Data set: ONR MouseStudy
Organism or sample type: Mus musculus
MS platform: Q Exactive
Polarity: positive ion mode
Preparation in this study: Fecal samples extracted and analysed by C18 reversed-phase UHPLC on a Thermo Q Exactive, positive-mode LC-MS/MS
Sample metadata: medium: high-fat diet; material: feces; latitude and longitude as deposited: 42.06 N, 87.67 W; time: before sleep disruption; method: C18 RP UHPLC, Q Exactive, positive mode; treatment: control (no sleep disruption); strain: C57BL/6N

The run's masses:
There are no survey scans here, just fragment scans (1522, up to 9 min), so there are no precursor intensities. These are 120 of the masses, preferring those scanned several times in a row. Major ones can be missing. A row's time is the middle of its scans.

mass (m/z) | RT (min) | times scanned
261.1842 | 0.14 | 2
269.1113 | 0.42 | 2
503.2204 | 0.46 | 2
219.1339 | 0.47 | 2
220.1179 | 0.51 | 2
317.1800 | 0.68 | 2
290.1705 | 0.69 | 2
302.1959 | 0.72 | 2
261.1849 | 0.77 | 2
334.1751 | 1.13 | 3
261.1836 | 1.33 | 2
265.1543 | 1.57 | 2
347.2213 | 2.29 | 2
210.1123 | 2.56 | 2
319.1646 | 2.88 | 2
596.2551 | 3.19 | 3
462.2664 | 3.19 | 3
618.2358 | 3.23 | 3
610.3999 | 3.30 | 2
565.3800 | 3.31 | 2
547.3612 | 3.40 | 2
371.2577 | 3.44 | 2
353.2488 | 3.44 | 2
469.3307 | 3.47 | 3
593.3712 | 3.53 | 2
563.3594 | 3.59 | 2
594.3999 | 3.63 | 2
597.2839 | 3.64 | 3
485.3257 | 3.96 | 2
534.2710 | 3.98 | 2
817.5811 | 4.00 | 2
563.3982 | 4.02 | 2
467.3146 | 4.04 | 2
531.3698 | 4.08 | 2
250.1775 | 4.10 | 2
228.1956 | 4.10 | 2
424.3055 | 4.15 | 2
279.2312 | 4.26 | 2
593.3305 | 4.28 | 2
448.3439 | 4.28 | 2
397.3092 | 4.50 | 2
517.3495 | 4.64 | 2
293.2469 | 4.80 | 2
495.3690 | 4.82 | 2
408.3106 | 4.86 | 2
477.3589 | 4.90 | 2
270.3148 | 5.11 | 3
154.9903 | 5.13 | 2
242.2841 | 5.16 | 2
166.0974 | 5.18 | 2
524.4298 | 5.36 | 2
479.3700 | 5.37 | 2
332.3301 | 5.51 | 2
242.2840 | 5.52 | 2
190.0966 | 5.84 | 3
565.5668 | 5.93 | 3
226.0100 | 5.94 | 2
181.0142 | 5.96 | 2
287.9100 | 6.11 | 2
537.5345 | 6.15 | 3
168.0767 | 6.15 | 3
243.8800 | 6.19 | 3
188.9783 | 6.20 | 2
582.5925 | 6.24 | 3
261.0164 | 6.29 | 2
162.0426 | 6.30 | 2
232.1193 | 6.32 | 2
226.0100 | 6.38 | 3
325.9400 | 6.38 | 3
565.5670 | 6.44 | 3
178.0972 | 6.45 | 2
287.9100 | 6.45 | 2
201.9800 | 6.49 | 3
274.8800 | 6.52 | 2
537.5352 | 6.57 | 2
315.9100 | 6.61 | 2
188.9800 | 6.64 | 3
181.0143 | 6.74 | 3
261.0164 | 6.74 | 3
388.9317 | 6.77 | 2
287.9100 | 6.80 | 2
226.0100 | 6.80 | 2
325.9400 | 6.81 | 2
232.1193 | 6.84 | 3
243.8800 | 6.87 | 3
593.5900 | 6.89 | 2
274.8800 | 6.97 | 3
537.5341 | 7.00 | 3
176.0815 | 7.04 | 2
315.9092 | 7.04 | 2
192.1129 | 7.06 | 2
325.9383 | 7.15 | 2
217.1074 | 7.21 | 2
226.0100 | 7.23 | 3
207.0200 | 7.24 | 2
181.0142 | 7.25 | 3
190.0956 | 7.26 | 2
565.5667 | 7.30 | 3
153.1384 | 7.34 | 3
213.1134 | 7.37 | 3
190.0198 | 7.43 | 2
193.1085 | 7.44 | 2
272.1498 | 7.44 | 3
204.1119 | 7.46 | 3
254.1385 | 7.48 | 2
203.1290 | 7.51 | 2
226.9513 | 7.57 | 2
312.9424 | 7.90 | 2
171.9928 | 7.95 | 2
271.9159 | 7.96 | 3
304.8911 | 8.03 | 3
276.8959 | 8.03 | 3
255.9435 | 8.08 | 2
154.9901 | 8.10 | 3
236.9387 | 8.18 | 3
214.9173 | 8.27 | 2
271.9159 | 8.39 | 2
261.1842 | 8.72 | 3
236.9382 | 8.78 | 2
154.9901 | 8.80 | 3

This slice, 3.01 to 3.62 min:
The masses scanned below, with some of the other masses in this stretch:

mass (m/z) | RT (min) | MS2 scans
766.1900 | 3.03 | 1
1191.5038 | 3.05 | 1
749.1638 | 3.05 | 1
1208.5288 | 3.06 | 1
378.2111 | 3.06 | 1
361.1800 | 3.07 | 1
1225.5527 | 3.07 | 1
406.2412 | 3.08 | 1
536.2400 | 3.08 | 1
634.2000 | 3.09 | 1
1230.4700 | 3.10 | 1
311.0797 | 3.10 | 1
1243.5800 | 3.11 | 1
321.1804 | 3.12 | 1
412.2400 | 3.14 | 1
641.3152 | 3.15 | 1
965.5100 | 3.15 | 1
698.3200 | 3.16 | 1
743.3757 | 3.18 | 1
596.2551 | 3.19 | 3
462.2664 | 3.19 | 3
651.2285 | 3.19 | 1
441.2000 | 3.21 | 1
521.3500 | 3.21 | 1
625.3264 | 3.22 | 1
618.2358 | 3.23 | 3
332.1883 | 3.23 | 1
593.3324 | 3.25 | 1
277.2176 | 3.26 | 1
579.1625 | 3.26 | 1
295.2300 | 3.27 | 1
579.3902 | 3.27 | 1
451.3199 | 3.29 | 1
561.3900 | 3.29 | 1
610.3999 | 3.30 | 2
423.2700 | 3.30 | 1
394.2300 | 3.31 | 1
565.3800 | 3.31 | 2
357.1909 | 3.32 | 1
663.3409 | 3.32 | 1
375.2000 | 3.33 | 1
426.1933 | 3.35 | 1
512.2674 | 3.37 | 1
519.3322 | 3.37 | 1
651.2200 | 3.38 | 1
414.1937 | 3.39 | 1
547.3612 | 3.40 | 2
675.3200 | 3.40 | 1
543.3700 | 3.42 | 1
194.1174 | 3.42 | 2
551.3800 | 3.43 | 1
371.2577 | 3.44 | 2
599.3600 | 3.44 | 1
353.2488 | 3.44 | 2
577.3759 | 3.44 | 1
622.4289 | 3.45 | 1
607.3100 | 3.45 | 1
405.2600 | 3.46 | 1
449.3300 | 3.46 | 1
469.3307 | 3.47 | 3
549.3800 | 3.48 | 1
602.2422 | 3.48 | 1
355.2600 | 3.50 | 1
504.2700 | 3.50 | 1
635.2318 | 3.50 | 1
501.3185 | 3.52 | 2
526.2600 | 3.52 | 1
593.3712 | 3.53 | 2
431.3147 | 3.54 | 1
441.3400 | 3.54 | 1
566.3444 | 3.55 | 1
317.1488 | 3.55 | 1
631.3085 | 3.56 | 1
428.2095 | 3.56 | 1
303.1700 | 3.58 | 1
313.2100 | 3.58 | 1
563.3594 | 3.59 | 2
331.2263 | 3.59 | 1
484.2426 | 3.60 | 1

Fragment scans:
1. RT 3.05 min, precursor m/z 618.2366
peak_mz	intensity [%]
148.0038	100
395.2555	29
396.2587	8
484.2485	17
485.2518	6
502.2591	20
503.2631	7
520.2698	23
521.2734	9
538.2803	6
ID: Tentatively 3-Sulfocholyltaurine, CC(CCC(=O)NCCS(=O)(=O)O)C1CCC2C3C(O)CC4CC(OS(=O)(=O)O)CCC4(C)C3CC(O)C12C or a related isomer (C26H45NO10S2, [M+Na]+). Confidence 0.52.
Structure candidates for C26H45NO10S2 [M+Na]+, most likely first: 3-Sulfocholyltaurine, CC(CCC(=O)NCCS(=O)(=O)O)C1CCC2C3C(O)CC4CC(OS(=O)(=O)O)CCC4(C)C3CC(O)C12C: 0.14 | CC(CCC(=O)NCCS(=O)(=O)O)C1CCC2C3C(OS(=O)(=O)O)CC4CC(O)CCC4(C)C3CC(O)C12C: 0.09 | CC(CCC(=O)NCCS(=O)(=O)O)C1CCC2C3C(OS(=O)(=O)O)C(O)C4CC(O)CCC4(C)C3CCC12C: 0.07 | none of these: 0.70
Peak assignments: m/z 520.2698 C26H43NNaO6S+ (H2O4S lost) | m/z 538.2803 C26H45NNaO7S+ (SO3 lost)

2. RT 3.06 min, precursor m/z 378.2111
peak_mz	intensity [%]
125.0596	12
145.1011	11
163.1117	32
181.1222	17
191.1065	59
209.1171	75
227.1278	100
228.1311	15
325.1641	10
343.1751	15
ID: Ion C17H32NO8+, likely [M+NH4]+ of C17H28O8; structure open. Confidence 0.97.
Peak assignments: m/z 125.0596 C7H9O2+ | m/z 145.1011 C11H13+ | m/z 163.1117 C11H15O+ | m/z 181.1222 C11H17O2+ | m/z 191.1065 C12H15O2+ | m/z 227.1278 C12H19O4+ | m/z 325.1641 C17H25O6+ (2 H2O + NH3 lost) | m/z 343.1751 C17H27O7+ (H2O + NH3 lost)

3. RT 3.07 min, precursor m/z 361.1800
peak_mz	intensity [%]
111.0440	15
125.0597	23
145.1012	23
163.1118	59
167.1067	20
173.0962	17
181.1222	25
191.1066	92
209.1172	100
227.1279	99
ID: Fragments with one fitting formula: 145.1012 C11H13+.

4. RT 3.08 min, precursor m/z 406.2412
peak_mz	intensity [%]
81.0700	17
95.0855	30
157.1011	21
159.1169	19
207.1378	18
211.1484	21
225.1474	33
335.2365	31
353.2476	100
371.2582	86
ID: Fragments with one fitting formula: 159.1169 C12H15+, 157.1011 C12H13+, 95.0855 C7H11+, 81.0700 C6H9+.

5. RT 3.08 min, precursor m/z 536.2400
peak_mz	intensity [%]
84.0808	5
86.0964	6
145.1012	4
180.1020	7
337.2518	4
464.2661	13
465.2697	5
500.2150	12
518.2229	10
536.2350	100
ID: Fragments with one fitting formula: 145.1012 C11H13+, 86.0964 C5H12N+, 84.0808 C5H10N+.

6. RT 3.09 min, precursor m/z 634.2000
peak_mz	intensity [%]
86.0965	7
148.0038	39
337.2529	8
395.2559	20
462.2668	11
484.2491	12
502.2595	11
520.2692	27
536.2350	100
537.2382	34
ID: Fragments with one fitting formula: 86.0965 C5H12N+.

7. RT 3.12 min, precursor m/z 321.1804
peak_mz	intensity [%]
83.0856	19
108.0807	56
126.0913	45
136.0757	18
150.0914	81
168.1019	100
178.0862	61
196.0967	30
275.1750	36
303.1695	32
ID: Ion C17H25N2O4+, likely [M+H]+ of C17H24N2O4; structure open. Confidence 0.92.
Peak assignments: m/z 83.0856 C6H11+ | m/z 108.0807 C7H10N+ | m/z 126.0913 C7H12NO+ | m/z 136.0757 C8H10NO+ | m/z 150.0914 C9H12NO+ | m/z 168.1019 C9H14NO2+ | m/z 178.0862 C10H12NO2+ | m/z 196.0967 C10H14NO3+ | m/z 275.1750 C16H23N2O2+ (CH2O2 lost) | m/z 303.1695 C17H23N2O3+ (H2O lost)

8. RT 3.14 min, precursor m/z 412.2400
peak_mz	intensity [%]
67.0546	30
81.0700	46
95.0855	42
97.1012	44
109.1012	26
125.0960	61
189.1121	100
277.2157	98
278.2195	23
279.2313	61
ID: Fragments with one fitting formula: 109.1012 C8H13+, 97.1012 C7H13+, 95.0855 C7H11+, 81.0700 C6H9+, 67.0546 C5H7+.

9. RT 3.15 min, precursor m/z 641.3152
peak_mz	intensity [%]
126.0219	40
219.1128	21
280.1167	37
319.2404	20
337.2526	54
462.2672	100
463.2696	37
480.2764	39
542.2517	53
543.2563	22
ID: Unknown.

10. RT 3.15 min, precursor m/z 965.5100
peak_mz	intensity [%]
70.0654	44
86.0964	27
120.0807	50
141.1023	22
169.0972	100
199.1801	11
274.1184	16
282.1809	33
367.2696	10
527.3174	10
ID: Fragments with one fitting formula: 120.0807 C8H10N+, 86.0964 C5H12N+, 70.0654 C4H8N+.

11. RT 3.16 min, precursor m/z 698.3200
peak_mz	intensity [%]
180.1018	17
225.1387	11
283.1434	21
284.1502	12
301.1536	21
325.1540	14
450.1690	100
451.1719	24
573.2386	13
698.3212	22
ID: Ion C35H48N5O8S+, likely [M+H]+ of C35H47N5O8S; structure open. Confidence 0.85. Likely class: Tetrapyrroles and derivatives.
Peak assignments: m/z 180.1018 C10H14NO2+ | m/z 450.1690 C21H28N3O6S+ | m/z 698.3212 precursor

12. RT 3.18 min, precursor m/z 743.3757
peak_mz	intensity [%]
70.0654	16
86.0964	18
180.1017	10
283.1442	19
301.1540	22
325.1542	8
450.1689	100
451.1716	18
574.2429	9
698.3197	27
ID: Neutral losses: C2H7N to 698.3197. Fragments with one fitting formula: 86.0964 C5H12N+, 70.0654 C4H8N+.

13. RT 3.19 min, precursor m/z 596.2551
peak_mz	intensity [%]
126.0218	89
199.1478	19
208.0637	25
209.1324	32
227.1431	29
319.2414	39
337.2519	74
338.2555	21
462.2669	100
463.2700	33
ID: Comes out with scan 1, and the two masses fit one molecule, C26H45NO10S2, as [M+Na]+ there and [M+H]+ here. Tentatively 3-Sulfocholyltaurine, CC(CCC(=O)NCCS(=O)(=O)O)C1CCC2C3C(O)CC4CC(OS(=O)(=O)O)CCC4(C)C3CC(O)C12C or a related isomer (C26H45NO10S2, [M+H]+). Confidence 0.52. Likely class: Steroids and steroid derivatives.
Structure candidates for C26H45NO10S2 [M+H]+, most likely first: 3-Sulfocholyltaurine, CC(CCC(=O)NCCS(=O)(=O)O)C1CCC2C3C(O)CC4CC(OS(=O)(=O)O)CCC4(C)C3CC(O)C12C: 0.40 | CC(CCC(=O)NCCS(=O)(=O)O)C1CCC2C3C(OS(=O)(=O)O)CC4CC(O)CCC4(C)C3CC(O)C12C: 0.13 | CC(CCC(=O)NCCS(=O)(=O)O)C1CCC2C3C(OS(=O)(=O)O)C(O)C4CC(O)CCC4(C)C3CCC12C: 0.06 | none of these: 0.41
Peak assignments: m/z 126.0218 C2H8NO3S+ | m/z 199.1478 C15H19+ | m/z 208.0637 C7H14NO4S+ | m/z 209.1324 C16H17+ | m/z 227.1431 C16H19O+ | m/z 319.2414 C24H31+ | m/z 337.2519 C24H33O+ | m/z 462.2669 C22H40NO9+

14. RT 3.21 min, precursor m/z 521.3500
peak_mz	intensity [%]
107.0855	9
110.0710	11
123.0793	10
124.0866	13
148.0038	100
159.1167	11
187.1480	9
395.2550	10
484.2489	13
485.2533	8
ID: Ion formula C30H49O7+; adduct and structure open. Some main peaks are unassigned, so the spectrum may be mixed.

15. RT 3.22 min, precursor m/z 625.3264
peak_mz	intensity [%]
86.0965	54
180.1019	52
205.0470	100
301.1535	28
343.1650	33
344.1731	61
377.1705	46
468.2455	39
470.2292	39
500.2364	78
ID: Fragments with one fitting formula: 86.0965 C5H12N+.

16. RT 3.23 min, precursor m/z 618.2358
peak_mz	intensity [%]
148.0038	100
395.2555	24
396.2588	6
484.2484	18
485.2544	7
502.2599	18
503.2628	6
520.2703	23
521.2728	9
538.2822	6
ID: Tentatively 3-Sulfocholyltaurine, CC(CCC(=O)NCCS(=O)(=O)O)C1CCC2C3C(O)CC4CC(OS(=O)(=O)O)CCC4(C)C3CC(O)C12C or a related isomer (C26H45NO10S2, [M+Na]+). Confidence 0.52. Likely class: Steroids and steroid derivatives.
Structure candidates for C26H45NO10S2 [M+Na]+, most likely first: 3-Sulfocholyltaurine, CC(CCC(=O)NCCS(=O)(=O)O)C1CCC2C3C(O)CC4CC(OS(=O)(=O)O)CCC4(C)C3CC(O)C12C: 0.14 | CC(CCC(=O)NCCS(=O)(=O)O)C1CCC2C3C(OS(=O)(=O)O)CC4CC(O)CCC4(C)C3CC(O)C12C: 0.09 | CC(CCC(=O)NCCS(=O)(=O)O)C1CCC2C3C(OS(=O)(=O)O)C(O)C4CC(O)CCC4(C)C3CCC12C: 0.07 | none of these: 0.70
Peak assignments: m/z 520.2703 C26H43NNaO6S+ (H2O4S lost) | m/z 538.2822 C26H45NNaO7S+ (SO3 lost)

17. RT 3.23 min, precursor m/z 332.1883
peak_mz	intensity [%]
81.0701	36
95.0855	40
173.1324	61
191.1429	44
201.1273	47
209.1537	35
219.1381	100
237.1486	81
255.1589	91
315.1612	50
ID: Ion formula C16H30NO4S+; adduct and structure open. Confidence 0.90.
Peak assignments: m/z 81.0701 C6H9+ | m/z 95.0855 C7H11+ | m/z 173.1324 C13H17+ | m/z 191.1429 C13H19O+ | m/z 201.1273 C14H17O+ | m/z 209.1537 C13H21O2+ | m/z 219.1381 C14H19O2+ | m/z 237.1486 C14H21O3+ | m/z 255.1589 C14H23O4+ (C2H7NS lost) | m/z 315.1612 C16H27O4S+ (NH3 lost)

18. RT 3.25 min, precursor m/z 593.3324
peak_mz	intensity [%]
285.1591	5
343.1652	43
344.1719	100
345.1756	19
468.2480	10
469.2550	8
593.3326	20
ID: Ion C33H45N4O6+, likely [M+H]+ of C33H44N4O6; structure open. Confidence 0.74. Likely class: Tetrapyrroles and derivatives.
Structure candidates for C33H44N4O6 [M+H]+, most likely first: CCC1=C(C)C(Cc2[nH]c(C=C3N=C(CC4NC(=O)C(C)C4CC)C(C)=C3CCC(=O)O)c(CCC(=O)O)c2C)NC1=O (in silico): 0.16 | none of these: 0.84
Peak assignments: m/z 285.1591 C17H21N2O2+ | m/z 343.1652 C19H23N2O4+ | m/z 344.1719 C19H24N2O4+• | m/z 468.2480 C26H34N3O5+ | m/z 593.3326 precursor

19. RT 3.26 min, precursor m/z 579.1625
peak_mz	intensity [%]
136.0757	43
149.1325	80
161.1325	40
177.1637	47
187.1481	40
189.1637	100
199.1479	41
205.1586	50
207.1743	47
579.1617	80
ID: Fragments with one fitting formula: 161.1325 C12H17+, 149.1325 C11H17+.

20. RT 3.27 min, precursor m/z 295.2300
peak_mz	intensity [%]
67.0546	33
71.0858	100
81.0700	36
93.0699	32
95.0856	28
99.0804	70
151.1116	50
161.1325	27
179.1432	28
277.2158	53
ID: Fragments with one fitting formula: 95.0856 C7H11+, 93.0699 C7H9+, 81.0700 C6H9+, 71.0858 C5H11+, 67.0546 C5H7+.

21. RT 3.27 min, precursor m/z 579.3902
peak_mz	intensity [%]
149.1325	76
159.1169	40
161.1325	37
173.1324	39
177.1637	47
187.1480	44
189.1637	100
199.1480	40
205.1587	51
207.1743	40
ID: Fragments with one fitting formula: 173.1324 C13H17+, 161.1325 C12H17+, 159.1169 C12H15+, 149.1325 C11H17+.

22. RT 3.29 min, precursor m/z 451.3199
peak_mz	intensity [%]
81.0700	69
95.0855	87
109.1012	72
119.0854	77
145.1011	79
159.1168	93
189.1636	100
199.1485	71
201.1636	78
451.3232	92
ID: Ion formula C30H43O3+; adduct and structure open. Confidence 1.00. Likely class: Prenol lipids.
Peak assignments: m/z 81.0700 C6H9+ | m/z 95.0855 C7H11+ | m/z 109.1012 C8H13+ | m/z 119.0854 C9H11+ | m/z 145.1011 C11H13+ | m/z 159.1168 C12H15+ | m/z 189.1636 C14H21+ | m/z 199.1485 C15H19+ | m/z 201.1636 C15H21+ | m/z 451.3232 precursor

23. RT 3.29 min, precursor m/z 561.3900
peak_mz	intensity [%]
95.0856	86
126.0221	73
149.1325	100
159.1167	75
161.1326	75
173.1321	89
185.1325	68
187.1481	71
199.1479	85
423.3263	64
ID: Fragments with one fitting formula: 173.1321 C13H17+, 161.1326 C12H17+, 159.1167 C12H15+, 149.1325 C11H17+, 95.0856 C7H11+. Tentative formulas, best first: C32H53N2O6+ 0.32.

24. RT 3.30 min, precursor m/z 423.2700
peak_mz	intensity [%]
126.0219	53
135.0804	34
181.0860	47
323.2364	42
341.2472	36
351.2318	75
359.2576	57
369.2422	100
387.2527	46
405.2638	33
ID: Ion C24H39O6+, likely [M+H]+ of C24H38O6; structure open. Confidence 0.97. Likely class: Steroids and steroid derivatives.
Peak assignments: m/z 135.0804 C9H11O+ | m/z 181.0860 C10H13O3+ | m/z 323.2364 C23H31O+ | m/z 341.2472 C23H33O2+ | m/z 351.2318 C24H31O2+ | m/z 359.2576 C23H35O3+ (CH2O2 + H2O lost) | m/z 369.2422 C24H33O3+ (3 H2O lost) | m/z 387.2527 C24H35O4+ (2 H2O lost) | m/z 405.2638 C24H37O5+ (H2O lost)

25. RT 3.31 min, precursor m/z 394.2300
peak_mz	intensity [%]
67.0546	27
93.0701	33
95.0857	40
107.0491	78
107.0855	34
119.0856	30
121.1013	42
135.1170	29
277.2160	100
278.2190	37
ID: Fragments with one fitting formula: 135.1170 C10H15+, 121.1013 C9H13+, 119.0856 C9H11+, 107.0855 C8H11+, 95.0857 C7H11+, 93.0701 C7H9+, 67.0546 C5H7+.

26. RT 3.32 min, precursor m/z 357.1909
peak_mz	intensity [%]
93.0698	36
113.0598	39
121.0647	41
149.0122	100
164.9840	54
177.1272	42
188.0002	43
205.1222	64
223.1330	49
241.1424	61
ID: Neutral losses: C6H12O6 to 177.1272. Fragments with one fitting formula: 93.0698 C7H9+.

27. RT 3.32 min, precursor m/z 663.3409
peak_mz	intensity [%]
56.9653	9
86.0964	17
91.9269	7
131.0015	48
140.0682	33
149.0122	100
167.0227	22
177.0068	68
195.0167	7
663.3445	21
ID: Fragments with one fitting formula: 86.0964 C5H12N+.

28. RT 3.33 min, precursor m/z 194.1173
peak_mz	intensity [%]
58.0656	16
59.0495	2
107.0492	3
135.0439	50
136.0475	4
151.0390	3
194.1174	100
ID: Ion C11H16NO2+, likely [M]+ of C11H16NO2; structure open. Confidence 0.86.
Structure candidates for C11H16NO2 [M]+, most likely first: (4-carboxyphenyl)methyl-trimethylazanium, C[N+](C)(C)Cc1ccc(C(=O)O)cc1: 0.56 | (3-carboxyphenyl)methyl-trimethylazanium, C[N+](C)(C)Cc1cccc(C(=O)O)c1: 0.06 | none of these: 0.38
Peak assignments: m/z 58.0656 C3H8N+ | m/z 59.0495 C3H7O+ | m/z 107.0492 C7H7O+ (C4H9NO lost) | m/z 135.0439 C8H7O2+ (C3H9N lost) | m/z 194.1174 precursor

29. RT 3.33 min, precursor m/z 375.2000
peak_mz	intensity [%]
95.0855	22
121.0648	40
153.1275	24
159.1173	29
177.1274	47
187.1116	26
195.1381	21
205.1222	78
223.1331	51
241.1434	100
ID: Tentative composition C18H31O8+. This ion alone may not settle the call. Confidence 0.75.
Peak assignments: m/z 95.0855 C7H11+ | m/z 121.0648 C8H9O+ | m/z 153.1275 C10H17O+ | m/z 159.1173 C12H15+ | m/z 177.1274 C12H17O+ | m/z 187.1116 C13H15O+ | m/z 195.1381 C12H19O2+ | m/z 205.1222 C13H17O2+ | m/z 223.1331 C13H19O3+ | m/z 241.1434 C13H21O4+

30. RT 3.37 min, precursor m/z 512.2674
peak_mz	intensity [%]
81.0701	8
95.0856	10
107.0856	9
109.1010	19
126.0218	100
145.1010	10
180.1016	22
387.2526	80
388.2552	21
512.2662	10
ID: Ion formula C26H42NO7S+; adduct and structure open. Confidence 0.92.
Peak assignments: m/z 81.0701 C6H9+ | m/z 95.0856 C7H11+ | m/z 107.0856 C8H11+ | m/z 109.1010 C8H13+ | m/z 126.0218 C2H8NO3S+ | m/z 145.1010 C11H13+ | m/z 180.1016 C10H14NO2+ | m/z 387.2526 C24H35O4+ | m/z 512.2662 precursor

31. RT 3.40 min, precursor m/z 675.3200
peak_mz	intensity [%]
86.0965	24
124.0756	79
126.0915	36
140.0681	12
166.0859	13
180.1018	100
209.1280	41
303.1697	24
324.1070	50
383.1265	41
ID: Fragments with one fitting formula: 86.0965 C5H12N+.

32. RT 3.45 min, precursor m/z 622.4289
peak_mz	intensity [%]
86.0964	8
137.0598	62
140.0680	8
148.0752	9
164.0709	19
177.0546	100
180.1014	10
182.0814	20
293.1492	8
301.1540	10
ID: Fragments with one fitting formula: 86.0964 C5H12N+.

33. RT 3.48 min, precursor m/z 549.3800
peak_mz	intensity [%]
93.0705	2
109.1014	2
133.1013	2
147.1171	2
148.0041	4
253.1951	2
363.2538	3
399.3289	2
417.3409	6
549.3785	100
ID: Neutral losses: C5H8O4 to 417.3409. Fragments with one fitting formula: 147.1171 C11H15+, 133.1013 C10H13+, 109.1014 C8H13+, 93.0705 C7H9+.

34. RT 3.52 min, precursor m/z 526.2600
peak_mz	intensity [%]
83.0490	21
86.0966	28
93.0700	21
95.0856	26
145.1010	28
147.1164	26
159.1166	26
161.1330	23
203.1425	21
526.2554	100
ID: Fragments with one fitting formula: 161.1330 C12H17+, 159.1166 C12H15+, 147.1164 C11H15+, 145.1010 C11H13+, 95.0856 C7H11+, 93.0700 C7H9+, 86.0966 C5H12N+. Tentative formulas, best first: C30H40NO5S+ 0.14; C33H36NO5+ 0.11.

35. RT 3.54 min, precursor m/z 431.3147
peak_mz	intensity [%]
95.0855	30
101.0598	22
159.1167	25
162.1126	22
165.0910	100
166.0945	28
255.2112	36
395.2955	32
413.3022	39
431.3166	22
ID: Ion formula C27H43O4+; adduct and structure open. A better scan would help confirm this. Confidence 0.95.
Peak assignments: m/z 95.0855 C7H11+ | m/z 101.0598 C5H9O2+ | m/z 159.1167 C12H15+ | m/z 165.0910 C10H13O2+ | m/z 255.2112 C19H27+ | m/z 395.2955 C27H39O2+ (2 H2O lost) | m/z 413.3022 C27H41O3+ (H2O lost) | m/z 431.3166 precursor

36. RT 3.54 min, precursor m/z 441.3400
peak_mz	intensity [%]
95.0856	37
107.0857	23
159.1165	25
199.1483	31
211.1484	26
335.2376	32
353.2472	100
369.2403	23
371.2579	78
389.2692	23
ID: Fragments with one fitting formula: 159.1165 C12H15+, 107.0857 C8H11+, 95.0856 C7H11+.

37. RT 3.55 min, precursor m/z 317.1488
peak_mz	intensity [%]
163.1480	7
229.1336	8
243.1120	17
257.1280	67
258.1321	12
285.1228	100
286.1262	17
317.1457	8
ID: Ion C17H21N2O4+, likely [M+H]+ of C17H20N2O4; structure open. Confidence 0.87.
Peak assignments: m/z 229.1336 C14H17N2O+ (C3H4O3 lost) | m/z 243.1120 C14H15N2O2+ (C3H6O2 lost) | m/z 257.1280 C15H17N2O2+ (C2H4O2 lost) | m/z 285.1228 C16H17N2O3+ (CH4O lost)

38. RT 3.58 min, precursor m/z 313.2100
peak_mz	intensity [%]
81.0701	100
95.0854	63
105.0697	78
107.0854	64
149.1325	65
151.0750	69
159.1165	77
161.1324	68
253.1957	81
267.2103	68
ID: Fragments with one fitting formula: 161.1324 C12H17+, 107.0854 C8H11+, 105.0697 C8H9+, 95.0854 C7H11+, 81.0701 C6H9+.

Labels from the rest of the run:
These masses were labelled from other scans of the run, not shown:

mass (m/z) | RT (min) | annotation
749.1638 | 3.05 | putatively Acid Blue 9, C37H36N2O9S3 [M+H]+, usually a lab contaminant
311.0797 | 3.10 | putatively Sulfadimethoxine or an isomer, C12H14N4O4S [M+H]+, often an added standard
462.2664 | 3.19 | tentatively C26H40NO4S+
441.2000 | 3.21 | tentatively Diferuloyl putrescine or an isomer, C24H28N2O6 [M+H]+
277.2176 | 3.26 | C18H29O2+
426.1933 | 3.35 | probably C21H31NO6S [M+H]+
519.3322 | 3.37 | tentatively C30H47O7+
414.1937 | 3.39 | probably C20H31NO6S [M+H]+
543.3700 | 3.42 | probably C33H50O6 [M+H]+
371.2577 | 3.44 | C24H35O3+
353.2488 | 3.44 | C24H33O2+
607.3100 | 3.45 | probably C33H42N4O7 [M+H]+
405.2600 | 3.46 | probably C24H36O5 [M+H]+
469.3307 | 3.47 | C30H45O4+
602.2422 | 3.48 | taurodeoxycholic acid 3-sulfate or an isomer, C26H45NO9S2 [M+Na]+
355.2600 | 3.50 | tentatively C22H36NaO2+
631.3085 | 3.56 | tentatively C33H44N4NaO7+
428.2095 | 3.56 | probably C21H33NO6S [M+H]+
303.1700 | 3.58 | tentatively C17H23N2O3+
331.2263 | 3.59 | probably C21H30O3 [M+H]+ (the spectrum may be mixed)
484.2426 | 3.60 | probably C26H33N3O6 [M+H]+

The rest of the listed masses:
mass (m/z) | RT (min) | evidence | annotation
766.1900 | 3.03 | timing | probably [M+NH4]+ of the molecule that gives 749.1638 (putatively Acid Blue 9), usually a lab contaminant
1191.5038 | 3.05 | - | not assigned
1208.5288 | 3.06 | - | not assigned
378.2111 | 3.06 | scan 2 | probably C17H28O8 [M+NH4]+
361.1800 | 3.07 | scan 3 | not assigned
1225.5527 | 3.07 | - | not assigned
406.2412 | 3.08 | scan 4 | not assigned
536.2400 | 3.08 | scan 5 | not assigned
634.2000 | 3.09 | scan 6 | not assigned
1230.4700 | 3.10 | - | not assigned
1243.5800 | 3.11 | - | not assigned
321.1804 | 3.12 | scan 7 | probably C17H24N2O4 [M+H]+
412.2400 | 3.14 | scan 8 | not assigned
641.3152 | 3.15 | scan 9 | not assigned
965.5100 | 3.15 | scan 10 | not assigned
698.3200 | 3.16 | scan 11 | probably C35H47N5O8S [M+H]+
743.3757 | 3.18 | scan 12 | not assigned
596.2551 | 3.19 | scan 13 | tentatively 3-Sulfocholyltaurine or an isomer, C26H45NO10S2 [M+H]+
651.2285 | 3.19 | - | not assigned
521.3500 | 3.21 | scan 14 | probably C30H49O7+ (the spectrum may be mixed)
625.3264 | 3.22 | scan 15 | not assigned
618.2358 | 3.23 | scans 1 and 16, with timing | probably [M+Na]+ of the molecule that gives 596.2551 (tentatively 3-Sulfocholyltaurine or an isomer)
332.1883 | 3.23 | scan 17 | C16H30NO4S+
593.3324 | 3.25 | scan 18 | probably C33H44N4O6 [M+H]+
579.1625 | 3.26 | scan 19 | not assigned
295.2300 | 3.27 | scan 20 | not assigned
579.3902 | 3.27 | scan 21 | not assigned
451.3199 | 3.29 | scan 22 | C30H43O3+
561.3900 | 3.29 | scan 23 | not assigned
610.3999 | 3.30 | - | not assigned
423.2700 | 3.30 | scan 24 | probably C24H38O6 [M+H]+
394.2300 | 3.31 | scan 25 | not assigned
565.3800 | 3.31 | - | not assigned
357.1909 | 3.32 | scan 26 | not assigned
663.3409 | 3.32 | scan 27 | not assigned
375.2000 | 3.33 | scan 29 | tentatively C18H31O8+
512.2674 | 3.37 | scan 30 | C26H42NO7S+
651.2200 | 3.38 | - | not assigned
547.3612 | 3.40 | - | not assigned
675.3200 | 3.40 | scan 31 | not assigned
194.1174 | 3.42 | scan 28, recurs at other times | probably C11H16NO2 [M]+ (perhaps background, or a peak's tail)
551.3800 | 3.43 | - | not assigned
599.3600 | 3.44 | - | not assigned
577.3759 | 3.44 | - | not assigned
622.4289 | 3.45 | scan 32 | not assigned
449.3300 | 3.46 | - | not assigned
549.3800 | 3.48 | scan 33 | not assigned
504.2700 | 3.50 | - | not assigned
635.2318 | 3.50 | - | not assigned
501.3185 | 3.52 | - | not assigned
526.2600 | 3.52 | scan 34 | not assigned
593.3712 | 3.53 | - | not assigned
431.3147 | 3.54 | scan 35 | probably C27H43O4+
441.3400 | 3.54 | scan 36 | not assigned
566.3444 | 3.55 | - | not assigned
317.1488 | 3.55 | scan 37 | probably C17H20N2O4 [M+H]+
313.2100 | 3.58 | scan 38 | not assigned
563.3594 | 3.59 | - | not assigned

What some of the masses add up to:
- At 3.05 min, 2 masses probably come from one molecule, putatively Acid Blue 9 (C37H36N2O9S3), usually a lab contaminant: 749.1638 [M+H]+ and 766.1900 [M+NH4]+.
- At 3.19 min, 2 masses probably come from one molecule, tentatively 3-Sulfocholyltaurine or an isomer (C26H45NO10S2): 596.2551 [M+H]+ and 618.2358 [M+Na]+.